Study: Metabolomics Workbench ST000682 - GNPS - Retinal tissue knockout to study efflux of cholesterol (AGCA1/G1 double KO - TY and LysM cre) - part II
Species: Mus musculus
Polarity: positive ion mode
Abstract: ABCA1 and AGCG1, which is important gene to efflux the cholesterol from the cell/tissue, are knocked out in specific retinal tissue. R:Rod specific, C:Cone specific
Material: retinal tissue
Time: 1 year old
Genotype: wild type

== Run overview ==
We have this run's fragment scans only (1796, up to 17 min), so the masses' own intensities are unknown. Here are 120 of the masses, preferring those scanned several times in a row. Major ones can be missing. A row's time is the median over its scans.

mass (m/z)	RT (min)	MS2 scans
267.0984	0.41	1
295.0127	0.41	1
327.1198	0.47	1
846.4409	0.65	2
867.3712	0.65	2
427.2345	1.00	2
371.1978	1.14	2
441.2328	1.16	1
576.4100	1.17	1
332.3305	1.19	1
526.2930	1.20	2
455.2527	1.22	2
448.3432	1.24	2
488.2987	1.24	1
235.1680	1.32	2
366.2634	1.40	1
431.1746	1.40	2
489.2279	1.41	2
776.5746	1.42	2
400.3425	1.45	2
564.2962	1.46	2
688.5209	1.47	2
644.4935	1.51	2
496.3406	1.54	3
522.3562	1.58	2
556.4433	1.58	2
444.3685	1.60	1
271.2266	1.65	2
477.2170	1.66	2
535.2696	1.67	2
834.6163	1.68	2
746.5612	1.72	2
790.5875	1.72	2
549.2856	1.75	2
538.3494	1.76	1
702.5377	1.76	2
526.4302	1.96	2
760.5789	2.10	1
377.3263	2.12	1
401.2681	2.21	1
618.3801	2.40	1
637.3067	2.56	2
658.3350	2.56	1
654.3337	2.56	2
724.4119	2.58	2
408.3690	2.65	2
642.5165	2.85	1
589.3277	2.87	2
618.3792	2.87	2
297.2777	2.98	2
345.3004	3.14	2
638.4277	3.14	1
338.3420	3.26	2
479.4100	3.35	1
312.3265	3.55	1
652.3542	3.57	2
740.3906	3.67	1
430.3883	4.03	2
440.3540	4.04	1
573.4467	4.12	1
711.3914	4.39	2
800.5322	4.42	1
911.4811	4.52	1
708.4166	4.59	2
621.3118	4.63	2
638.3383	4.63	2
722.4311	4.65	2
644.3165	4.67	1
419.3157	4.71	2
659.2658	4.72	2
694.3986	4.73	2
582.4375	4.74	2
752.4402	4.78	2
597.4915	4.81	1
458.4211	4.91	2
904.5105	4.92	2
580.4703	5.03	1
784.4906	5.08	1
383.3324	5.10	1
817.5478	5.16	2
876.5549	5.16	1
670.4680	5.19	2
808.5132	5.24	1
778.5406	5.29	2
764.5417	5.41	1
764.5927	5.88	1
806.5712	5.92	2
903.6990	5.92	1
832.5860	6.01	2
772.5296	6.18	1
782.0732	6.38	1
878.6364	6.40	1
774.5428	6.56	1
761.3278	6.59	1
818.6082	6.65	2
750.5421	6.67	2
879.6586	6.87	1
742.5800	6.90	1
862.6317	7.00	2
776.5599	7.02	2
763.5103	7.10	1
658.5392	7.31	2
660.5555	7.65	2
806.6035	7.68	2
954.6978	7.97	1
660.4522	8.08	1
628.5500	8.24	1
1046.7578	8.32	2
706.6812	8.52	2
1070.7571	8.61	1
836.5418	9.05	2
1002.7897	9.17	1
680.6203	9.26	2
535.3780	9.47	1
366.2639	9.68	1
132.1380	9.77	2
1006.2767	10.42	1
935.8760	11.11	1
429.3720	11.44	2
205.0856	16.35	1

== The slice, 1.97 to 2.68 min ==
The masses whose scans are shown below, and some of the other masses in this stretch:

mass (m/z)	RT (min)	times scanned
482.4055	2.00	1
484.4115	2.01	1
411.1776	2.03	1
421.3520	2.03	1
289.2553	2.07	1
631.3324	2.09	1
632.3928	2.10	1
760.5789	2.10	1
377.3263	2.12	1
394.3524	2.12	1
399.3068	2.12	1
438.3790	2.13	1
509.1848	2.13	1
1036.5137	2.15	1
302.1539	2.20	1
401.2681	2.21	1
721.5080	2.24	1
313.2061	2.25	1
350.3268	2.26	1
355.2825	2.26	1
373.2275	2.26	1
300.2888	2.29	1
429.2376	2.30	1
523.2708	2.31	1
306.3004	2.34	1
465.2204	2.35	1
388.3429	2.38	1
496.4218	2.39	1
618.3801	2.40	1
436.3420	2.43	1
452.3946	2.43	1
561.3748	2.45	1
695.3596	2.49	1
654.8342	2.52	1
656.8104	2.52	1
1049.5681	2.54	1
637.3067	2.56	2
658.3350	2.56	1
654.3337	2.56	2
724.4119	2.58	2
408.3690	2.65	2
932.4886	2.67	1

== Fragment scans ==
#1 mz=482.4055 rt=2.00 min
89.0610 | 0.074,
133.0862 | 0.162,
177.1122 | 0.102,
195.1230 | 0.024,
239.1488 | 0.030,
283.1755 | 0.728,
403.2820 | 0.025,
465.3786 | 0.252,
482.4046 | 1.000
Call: Likely formula C25H52O7 ([M+NH4]+, ion C25H56NO7+). Class: Organooxygen compounds.
Possible structures for C25H52O7 [M+NH4]+ (probability):
  CCCCCCCCCCCCCOCCOCCOCCOCCOCCOCCO 0.22
  CCCCCCCCCCCC(C)OCCOCCOCCOCCOCCOCCO (in silico) 0.10
  not listed 0.68
Assigned peaks:
  239.1488 = C10H23O6+
  283.1755 = C12H27O7+
  465.3786 = C25H53O7+ (NH3 lost)
  482.4046 = C25H56NO7+ (precursor)

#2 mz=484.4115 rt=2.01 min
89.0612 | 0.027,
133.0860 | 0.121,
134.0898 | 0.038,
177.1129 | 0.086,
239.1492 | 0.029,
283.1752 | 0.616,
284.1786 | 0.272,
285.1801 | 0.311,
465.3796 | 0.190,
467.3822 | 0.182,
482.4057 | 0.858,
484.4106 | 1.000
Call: Best ion formula, uncertain: C25H56NO7+. The selected precursor is its M+2 isotope peak.

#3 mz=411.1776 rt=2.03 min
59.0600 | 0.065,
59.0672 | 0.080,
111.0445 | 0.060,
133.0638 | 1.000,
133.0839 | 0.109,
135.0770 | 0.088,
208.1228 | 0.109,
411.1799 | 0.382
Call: Fragments with one fitting formula: 111.0445 C6H7O2+, 59.0600 C2H7N2+.

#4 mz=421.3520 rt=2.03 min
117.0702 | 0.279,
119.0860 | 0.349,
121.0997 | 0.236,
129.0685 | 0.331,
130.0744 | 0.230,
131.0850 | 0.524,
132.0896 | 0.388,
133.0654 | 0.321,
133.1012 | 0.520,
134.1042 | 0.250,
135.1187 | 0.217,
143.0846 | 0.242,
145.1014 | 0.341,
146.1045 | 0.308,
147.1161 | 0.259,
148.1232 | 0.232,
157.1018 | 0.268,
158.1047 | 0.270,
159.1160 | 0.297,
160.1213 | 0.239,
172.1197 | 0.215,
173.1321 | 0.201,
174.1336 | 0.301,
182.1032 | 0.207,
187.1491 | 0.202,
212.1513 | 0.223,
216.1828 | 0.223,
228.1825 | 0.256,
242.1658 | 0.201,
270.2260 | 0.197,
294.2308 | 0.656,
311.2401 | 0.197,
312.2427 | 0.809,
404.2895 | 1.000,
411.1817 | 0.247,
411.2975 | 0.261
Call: Best ion formula, uncertain: C23H49O6+. This scan alone may not settle the call. Much of the strong signal is not assigned to this ion.

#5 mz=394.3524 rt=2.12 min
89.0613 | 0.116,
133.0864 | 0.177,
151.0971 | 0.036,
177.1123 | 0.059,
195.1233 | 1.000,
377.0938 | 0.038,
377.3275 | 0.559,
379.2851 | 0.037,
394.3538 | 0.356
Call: Likely formula C21H44O5 ([M+NH4]+, ion C21H48NO5+). Class: Organooxygen compounds.
Possible structures for C21H44O5 [M+NH4]+ (probability):
  2-[2-[2-(2-tridecoxyethoxy)ethoxy]ethoxy]ethanol, CCCCCCCCCCCCCOCCOCCOCCOCCO 0.26
  2-[2-[2-[2-(11-methyldodecoxy)ethoxy]ethoxy]ethoxy]ethanol, CC(C)CCCCCCCCCCOCCOCCOCCOCCO 0.03
  not listed 0.71
Assigned peaks:
  195.1233 = C8H19O5+
  377.3275 = C21H45O5+ (NH3 lost)
  394.3538 = C21H48NO5+ (precursor)

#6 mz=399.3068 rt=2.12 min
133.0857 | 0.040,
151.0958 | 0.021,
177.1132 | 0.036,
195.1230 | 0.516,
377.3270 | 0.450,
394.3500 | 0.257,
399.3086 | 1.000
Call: Elutes with scan 5, and together they fit one molecule, C21H44O5, as [M+NH4]+ there and [M+Na]+ here. That would make the ion C21H44NaO5+.

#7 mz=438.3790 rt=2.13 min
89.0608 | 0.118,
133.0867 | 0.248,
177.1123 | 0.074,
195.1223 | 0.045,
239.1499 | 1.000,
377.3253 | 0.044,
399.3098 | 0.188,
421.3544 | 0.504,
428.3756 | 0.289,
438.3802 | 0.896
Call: Likely formula C23H48O6 ([M+NH4]+, ion C23H52NO6+). Class: Organooxygen compounds.
Possible structures for C23H48O6 [M+NH4]+ (probability):
  2-[2-[2-[2-(2-tridecoxyethoxy)ethoxy]ethoxy]ethoxy]ethanol, CCCCCCCCCCCCCOCCOCCOCCOCCOCCO 0.20
  CCCCCCCCCCCC(C)OCCOCCOCCOCCOCCO (in silico) 0.08
  CC(C)CC(C)CCCC(C)CCOCCOCCOCCOCCOCCO 0.03
  not listed 0.69
Assigned peaks:
  195.1223 = C8H19O5+
  239.1499 = C10H23O6+
  377.3253 = C21H45O5+ (C2H7NO lost)
  421.3544 = C23H49O6+ (NH3 lost)
  438.3802 = C23H52NO6+ (precursor)

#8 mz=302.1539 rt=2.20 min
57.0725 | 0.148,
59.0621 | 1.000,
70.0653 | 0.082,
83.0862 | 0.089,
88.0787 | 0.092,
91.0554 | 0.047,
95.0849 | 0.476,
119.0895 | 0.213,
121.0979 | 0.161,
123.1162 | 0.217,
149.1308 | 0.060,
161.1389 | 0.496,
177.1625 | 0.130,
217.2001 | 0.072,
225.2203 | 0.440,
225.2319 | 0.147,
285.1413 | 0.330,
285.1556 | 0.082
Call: Fragments with one fitting formula: 123.1162 C9H15+, 95.0849 C7H11+, 83.0862 C6H11+, 70.0653 C4H8N+.

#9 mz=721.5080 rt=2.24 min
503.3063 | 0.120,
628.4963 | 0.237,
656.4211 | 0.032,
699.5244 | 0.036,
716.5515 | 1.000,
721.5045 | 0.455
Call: Best ion formula, uncertain: C36H74NaO12+. Another ion of the same compound would help confirm this. Much of the strong signal is not assigned to this ion.

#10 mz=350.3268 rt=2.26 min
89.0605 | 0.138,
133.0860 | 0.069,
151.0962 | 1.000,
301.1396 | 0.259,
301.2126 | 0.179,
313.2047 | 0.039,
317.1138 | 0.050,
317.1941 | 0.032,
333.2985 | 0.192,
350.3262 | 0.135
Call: Likely formula C19H40O4 ([M+NH4]+, ion C19H44NO4+). Class: Organooxygen compounds.
Possible structures for C19H40O4 [M+NH4]+ (probability):
  2-[2-(2-tridecoxyethoxy)ethoxy]ethanol, CCCCCCCCCCCCCOCCOCCOCCO 0.50
  not listed 0.50
Assigned peaks:
  151.0962 = C6H15O4+
  333.2985 = C19H41O4+ (NH3 lost)
  350.3262 = C19H44NO4+ (precursor)

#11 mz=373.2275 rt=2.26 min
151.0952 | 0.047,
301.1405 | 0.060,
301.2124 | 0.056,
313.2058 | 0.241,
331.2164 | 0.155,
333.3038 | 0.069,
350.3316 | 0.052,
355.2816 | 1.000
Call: Precursor loses C2H2O to 331.2164, C2H4O2 to 313.2058.

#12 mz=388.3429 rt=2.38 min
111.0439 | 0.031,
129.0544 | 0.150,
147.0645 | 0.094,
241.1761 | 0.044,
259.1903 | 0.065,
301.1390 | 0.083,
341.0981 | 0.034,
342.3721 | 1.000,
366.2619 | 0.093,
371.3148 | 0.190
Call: Best ion formula, uncertain: C22H46NO4+. This spectrum alone may not be enough to confirm it. Much of the strong signal is not assigned to this ion.

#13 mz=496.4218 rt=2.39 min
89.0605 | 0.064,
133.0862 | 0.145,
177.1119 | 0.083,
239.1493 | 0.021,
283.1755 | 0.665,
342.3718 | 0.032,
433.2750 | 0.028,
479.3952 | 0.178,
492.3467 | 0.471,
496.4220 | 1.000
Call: Likely formula C26H54O7 ([M+NH4]+, ion C26H58NO7+). Class: Organooxygen compounds.
Assigned peaks:
  283.1755 = C12H27O7+
  342.3718 = C22H48NO+
  479.3952 = C26H55O7+ (NH3 lost)
  496.4220 = C26H58NO7+ (precursor)

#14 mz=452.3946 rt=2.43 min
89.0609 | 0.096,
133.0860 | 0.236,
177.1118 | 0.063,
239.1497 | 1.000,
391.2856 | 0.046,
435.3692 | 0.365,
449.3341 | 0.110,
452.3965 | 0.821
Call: Likely formula C24H50O6 ([M+NH4]+, ion C24H54NO6+). Class: Organooxygen compounds.
Possible structures for C24H50O6 [M+NH4]+ (probability):
  CCCCCCCCCCCCCCOCCOCCOCCOCCOCCO 0.43
  CCCCCCCCCCCCC(C)OCCOCCOCCOCCOCCO (in silico) 0.05
  not listed 0.52
Assigned peaks:
  239.1497 = C10H23O6+
  435.3692 = C24H51O6+ (NH3 lost)
  452.3965 = C24H54NO6+ (precursor)

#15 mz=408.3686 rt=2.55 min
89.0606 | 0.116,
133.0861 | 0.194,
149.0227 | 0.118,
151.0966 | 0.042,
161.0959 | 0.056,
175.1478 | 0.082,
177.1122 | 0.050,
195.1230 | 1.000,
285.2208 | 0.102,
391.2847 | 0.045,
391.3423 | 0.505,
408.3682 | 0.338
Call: Likely formula C22H46O5 ([M+NH4]+, ion C22H50NO5+). Class: Organooxygen compounds.
Possible structures for C22H46O5 [M+NH4]+ (probability):
  2-[2-[2-(2-tetradecoxyethoxy)ethoxy]ethoxy]ethanol, CCCCCCCCCCCCCCOCCOCCOCCOCCO 0.50
  not listed 0.50
Assigned peaks:
  151.0966 = C6H15O4+
  175.1478 = C13H19+
  195.1230 = C8H19O5+
  391.3423 = C22H47O5+ (NH3 lost)
  408.3682 = C22H50NO5+ (precursor)

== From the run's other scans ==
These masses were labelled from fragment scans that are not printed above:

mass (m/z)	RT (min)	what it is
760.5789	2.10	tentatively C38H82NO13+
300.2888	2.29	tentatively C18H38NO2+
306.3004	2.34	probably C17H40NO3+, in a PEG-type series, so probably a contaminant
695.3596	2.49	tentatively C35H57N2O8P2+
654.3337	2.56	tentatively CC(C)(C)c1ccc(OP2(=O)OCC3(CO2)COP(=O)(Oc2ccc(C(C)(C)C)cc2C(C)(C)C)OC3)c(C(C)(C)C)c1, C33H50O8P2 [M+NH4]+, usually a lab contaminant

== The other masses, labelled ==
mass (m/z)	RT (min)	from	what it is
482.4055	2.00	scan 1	probably C25H52O7 [M+NH4]+, in a PEG-type series, so probably a contaminant
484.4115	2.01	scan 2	perhaps an isotope peak of C25H56NO7+
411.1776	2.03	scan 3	unlabelled
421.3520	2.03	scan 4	tentatively C23H49O6+ (the spectrum may be mixed)
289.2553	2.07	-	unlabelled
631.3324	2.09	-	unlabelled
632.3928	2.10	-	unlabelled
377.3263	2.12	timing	probably [M+H]+ of the molecule that gives 394.3524 (C21H44O5), in a PEG-type series, so probably a contaminant
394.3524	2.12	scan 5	probably C21H44O5 [M+NH4]+, in a PEG-type series, so probably a contaminant
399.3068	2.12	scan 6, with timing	probably [M+Na]+ of the molecule that gives 394.3524 (C21H44O5), in a PEG-type series, so probably a contaminant
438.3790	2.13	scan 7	probably C23H48O6 [M+NH4]+, in a PEG-type series, so probably a contaminant
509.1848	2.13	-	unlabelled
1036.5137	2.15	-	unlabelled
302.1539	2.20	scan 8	unlabelled
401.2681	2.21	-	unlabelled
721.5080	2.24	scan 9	tentatively C36H74NaO12+ (the spectrum may be mixed)
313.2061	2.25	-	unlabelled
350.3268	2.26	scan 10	probably C19H40O4 [M+NH4]+, in a PEG-type series, so probably a contaminant
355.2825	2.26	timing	probably [M+Na]+ of the molecule that gives 350.3268 (C19H40O4), in a PEG-type series, so probably a contaminant
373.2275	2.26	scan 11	unlabelled
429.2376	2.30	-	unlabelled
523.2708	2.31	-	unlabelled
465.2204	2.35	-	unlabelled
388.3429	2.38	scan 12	tentatively C22H46NO4+ (the spectrum may be mixed)
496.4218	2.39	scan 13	probably C26H54O7 [M+NH4]+, in a PEG-type series, so probably a contaminant
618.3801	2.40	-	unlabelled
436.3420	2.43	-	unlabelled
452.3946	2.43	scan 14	probably C24H50O6 [M+NH4]+, in a PEG-type series, so probably a contaminant
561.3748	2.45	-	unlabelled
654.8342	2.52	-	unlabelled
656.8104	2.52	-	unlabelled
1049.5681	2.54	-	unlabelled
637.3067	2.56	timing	probably [M+H]+ of the molecule that gives 654.3337 (C33H50O8P2), usually a lab contaminant
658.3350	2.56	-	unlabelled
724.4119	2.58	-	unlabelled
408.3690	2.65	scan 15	probably C22H46O5 [M+NH4]+, in a PEG-type series, so probably a contaminant
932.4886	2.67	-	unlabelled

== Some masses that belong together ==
- At 2.12 min, 3 masses probably come from one molecule, C21H44O5, in a PEG-type series, so probably a contaminant: 394.3524 [M+NH4]+, 377.3263 [M+H]+ and 399.3068 [M+Na]+.
- At 2.26 min, 2 masses probably come from one molecule, C19H40O4, in a PEG-type series, so probably a contaminant: 350.3268 [M+NH4]+ and 355.2825 [M+Na]+.
- At 2.56 min, 2 masses probably come from one molecule, tentatively CC(C)(C)c1ccc(OP2(=O)OCC3(CO2)COP(=O)(Oc2ccc(C(C)(C)C)cc2C(C)(C)C)OC3)c(C(C)(C)C)c1 (C33H50O8P2), usually a lab contaminant: 654.3337 [M+NH4]+ and 637.3067 [M+H]+.